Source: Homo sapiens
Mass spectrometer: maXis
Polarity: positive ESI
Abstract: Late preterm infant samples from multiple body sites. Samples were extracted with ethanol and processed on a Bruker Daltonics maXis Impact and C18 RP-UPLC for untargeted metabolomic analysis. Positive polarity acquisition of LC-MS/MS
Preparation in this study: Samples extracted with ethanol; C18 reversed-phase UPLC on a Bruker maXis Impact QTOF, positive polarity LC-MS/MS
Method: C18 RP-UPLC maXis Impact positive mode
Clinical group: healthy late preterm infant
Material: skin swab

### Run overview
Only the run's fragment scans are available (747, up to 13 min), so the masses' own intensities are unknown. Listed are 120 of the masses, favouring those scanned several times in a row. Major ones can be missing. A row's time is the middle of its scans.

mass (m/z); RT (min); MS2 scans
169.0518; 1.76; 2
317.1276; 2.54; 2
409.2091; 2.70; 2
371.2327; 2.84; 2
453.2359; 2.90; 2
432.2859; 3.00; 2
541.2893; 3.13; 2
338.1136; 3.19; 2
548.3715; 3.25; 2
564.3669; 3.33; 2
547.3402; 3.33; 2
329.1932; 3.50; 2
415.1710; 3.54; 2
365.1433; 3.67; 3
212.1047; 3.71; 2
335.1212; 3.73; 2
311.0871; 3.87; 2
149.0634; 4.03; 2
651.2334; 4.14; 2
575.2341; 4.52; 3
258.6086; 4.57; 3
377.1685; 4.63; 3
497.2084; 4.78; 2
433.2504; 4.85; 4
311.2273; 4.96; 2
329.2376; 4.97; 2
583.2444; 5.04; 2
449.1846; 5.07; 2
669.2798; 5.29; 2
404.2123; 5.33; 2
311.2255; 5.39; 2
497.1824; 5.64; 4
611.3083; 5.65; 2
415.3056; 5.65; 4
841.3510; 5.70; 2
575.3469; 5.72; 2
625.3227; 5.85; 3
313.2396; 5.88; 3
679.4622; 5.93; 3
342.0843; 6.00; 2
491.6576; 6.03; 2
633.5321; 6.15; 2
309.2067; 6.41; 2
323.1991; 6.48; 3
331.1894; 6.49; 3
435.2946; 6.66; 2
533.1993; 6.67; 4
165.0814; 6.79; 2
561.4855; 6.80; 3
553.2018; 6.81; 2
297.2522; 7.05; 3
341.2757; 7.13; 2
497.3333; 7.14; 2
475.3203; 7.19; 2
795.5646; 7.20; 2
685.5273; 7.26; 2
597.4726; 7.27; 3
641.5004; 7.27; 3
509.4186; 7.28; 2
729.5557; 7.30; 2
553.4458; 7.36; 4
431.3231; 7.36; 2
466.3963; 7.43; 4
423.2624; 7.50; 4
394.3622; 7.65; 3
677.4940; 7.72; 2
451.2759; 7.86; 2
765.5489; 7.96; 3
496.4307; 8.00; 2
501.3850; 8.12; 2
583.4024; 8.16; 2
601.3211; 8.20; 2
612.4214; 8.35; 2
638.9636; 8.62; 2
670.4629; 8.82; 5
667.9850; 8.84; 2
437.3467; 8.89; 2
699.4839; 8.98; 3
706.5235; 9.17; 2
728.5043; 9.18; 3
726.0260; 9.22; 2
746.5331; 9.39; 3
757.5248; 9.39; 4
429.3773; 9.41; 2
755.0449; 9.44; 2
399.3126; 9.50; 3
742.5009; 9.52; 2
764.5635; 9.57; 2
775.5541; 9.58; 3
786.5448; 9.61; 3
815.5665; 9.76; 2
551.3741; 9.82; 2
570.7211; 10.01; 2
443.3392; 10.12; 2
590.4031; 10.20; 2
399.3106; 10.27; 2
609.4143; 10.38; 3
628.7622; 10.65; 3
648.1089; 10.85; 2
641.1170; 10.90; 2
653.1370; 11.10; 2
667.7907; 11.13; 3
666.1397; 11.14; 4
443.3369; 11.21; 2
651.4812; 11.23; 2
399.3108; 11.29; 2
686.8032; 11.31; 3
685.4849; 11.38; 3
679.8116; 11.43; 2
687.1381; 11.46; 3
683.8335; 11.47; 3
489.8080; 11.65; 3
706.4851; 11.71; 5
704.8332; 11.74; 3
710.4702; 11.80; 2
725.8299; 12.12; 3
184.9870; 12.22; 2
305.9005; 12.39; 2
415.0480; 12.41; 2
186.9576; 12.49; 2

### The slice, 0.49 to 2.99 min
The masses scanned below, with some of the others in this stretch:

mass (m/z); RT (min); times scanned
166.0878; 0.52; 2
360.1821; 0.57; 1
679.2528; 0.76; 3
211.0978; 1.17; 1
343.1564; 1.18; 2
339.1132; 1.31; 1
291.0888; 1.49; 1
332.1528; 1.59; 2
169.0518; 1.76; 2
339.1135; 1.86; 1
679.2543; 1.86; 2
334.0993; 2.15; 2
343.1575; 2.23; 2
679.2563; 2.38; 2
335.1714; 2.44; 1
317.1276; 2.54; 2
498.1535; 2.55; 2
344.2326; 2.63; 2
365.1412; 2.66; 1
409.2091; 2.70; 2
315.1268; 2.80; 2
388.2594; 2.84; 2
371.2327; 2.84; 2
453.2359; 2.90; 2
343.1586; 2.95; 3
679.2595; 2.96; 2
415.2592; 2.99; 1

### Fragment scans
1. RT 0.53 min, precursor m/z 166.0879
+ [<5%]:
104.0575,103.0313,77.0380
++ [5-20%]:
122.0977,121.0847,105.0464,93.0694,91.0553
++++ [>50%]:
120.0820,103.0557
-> [M+H]+ of C9H11NO2; best candidate, uncertain: Phenylalanine, NC(Cc1ccccc1)C(=O)O. This scan alone may not settle the call.
Peaks:
  77.0380 C6H5+ (C3H7NO2 lost)
  91.0553 C7H7+ (C2H5NO2 lost)
  93.0694 C7H9+ (C2H3NO2 lost)
  103.0557 C8H7+ (CH5NO2 lost)
  120.0820 C8H10N+ (CH2O2 lost)
  122.0977 C8H12N+ (CO2 lost)
Chance of each structure for C9H11NO2 [M+H]+:
  Phenylalanine, NC(Cc1ccccc1)C(=O)O, p=51%
  other, p=49%

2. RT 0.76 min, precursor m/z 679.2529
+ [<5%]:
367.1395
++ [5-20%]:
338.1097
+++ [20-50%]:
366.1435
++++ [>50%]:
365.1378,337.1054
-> Formula candidates: C33H43O15+ 0.09. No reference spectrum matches.

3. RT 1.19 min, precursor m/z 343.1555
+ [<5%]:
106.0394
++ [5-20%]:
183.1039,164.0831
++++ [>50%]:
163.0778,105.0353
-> [M+H]+ of C20H22O5; best candidate, uncertain: Di(propylene glycol) dibenzoate, CC(COCC(C)OC(=O)c1ccccc1)OC(=O)c1ccccc1.

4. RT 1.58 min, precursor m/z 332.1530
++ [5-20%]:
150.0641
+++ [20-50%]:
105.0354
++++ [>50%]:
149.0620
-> The ion is C18H22NO5+. This scan alone may not settle the call. Much of the strong signal is not assigned to this ion.

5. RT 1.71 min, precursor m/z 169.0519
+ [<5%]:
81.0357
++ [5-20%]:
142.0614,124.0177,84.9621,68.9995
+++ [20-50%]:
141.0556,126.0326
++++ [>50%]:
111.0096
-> Ion formula probably C8H9O4+. This scan alone may not settle the call.
Peaks:
  111.0096 C5H3O3+ (C3H6O lost)
  141.0556 C7H9O3+ (CO lost)

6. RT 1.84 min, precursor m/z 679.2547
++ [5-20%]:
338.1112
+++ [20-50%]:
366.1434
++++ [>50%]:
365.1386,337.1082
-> Formula candidates: C40H39O10+ 0.20; C33H43O15+ 0.14. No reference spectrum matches.

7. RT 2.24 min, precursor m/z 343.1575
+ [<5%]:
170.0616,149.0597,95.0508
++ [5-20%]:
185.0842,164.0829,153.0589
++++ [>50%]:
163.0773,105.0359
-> The ion is C20H23O5+. This scan alone may not settle the call. Much of the strong signal is not assigned to this ion.

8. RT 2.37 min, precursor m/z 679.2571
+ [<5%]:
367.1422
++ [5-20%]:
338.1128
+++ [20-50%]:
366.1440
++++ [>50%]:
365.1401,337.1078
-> Formula candidates: C33H43O15+ 0.33; C31H44NaO15+ 0.08. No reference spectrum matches.

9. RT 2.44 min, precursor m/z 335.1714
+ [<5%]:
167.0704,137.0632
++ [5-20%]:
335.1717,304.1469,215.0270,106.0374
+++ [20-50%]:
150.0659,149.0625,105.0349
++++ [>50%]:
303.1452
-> Ion formula probably C21H23N2O2+. Much of the strong signal is not assigned to this ion.

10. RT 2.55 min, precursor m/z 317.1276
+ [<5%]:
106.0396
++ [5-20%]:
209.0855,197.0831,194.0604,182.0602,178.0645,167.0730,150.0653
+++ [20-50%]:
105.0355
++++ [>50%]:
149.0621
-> Ion formula probably C18H19O5+. What was isolated is the M+2 isotope of that ion.

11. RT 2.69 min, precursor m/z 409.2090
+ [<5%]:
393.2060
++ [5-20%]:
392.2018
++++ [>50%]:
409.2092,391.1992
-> Neutral losses: H2O to 391.1992. Formula candidates: C18H33O10+ 0.74. The first would be C18H32O10 as [M+H]+. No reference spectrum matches.

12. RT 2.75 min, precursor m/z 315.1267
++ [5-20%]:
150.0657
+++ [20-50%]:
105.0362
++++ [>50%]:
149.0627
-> Ion formula probably C18H19O5+. This ion alone may not settle the call. Much of the strong signal is not assigned to this ion.

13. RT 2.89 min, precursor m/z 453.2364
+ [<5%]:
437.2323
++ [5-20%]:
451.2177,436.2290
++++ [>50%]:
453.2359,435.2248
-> C19H34N4NaO7+; most likely C19H34N4O7 as [M+Na]+. No structure assigned. This ion alone may not settle the call.
Peaks:
  435.2248 C19H32N4NaO6+ (H2O lost)
  453.2359 C19H34N4NaO7+ precursor

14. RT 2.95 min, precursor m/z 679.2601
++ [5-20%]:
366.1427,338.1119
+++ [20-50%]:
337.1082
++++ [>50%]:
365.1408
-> Formula candidates: C33H43O15+ 0.44. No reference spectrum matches.

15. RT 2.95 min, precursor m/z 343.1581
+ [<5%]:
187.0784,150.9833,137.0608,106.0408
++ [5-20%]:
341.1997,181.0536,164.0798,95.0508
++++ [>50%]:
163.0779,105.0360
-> Ion formula probably C20H23O5+. This scan alone may not settle the call. Much of the strong signal is not assigned to this ion.

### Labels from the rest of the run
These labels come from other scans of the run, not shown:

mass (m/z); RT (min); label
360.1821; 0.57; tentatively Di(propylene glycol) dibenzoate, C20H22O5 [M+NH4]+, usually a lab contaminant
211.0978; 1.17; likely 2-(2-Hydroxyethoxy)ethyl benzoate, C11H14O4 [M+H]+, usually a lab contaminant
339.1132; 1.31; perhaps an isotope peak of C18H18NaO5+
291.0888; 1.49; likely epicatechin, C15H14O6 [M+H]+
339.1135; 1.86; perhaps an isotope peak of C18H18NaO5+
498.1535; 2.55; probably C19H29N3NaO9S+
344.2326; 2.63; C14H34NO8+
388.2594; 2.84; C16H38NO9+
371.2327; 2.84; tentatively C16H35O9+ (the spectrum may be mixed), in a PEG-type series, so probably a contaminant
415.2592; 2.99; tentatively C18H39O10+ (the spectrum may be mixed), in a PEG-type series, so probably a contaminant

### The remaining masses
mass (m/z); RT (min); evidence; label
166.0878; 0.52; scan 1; tentatively Phenylalanine, C9H11NO2 [M+H]+
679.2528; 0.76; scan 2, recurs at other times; unknown (perhaps background, or a peak's tail)
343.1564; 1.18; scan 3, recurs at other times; tentatively Di(propylene glycol) dibenzoate, C20H22O5 [M+H]+, usually a lab contaminant (perhaps background, or a peak's tail)
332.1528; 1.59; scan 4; probably C18H22NO5+ (the spectrum may be mixed)
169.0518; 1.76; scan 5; tentatively C8H9O4+
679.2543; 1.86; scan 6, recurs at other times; unknown (perhaps background, or a peak's tail)
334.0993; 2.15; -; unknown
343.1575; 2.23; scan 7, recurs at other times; probably C20H23O5+ (the spectrum may be mixed) (perhaps background, or a peak's tail)
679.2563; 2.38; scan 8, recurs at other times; unknown (perhaps background, or a peak's tail)
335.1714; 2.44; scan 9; tentatively C21H23N2O2+ (the spectrum may be mixed)
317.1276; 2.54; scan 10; perhaps an isotope peak of C18H19O5+
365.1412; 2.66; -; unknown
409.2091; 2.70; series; likely an ethoxylated polymer, one of a series 44.026 Da apart in neutral mass
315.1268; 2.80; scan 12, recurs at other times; tentatively C18H19O5+ (the spectrum may be mixed) (perhaps background, or a peak's tail)
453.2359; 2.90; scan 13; probably C19H34N4O7 [M+Na]+
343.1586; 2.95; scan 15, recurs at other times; tentatively C20H23O5+ (the spectrum may be mixed) (perhaps background, or a peak's tail)
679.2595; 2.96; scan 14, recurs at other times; unknown (perhaps background, or a peak's tail)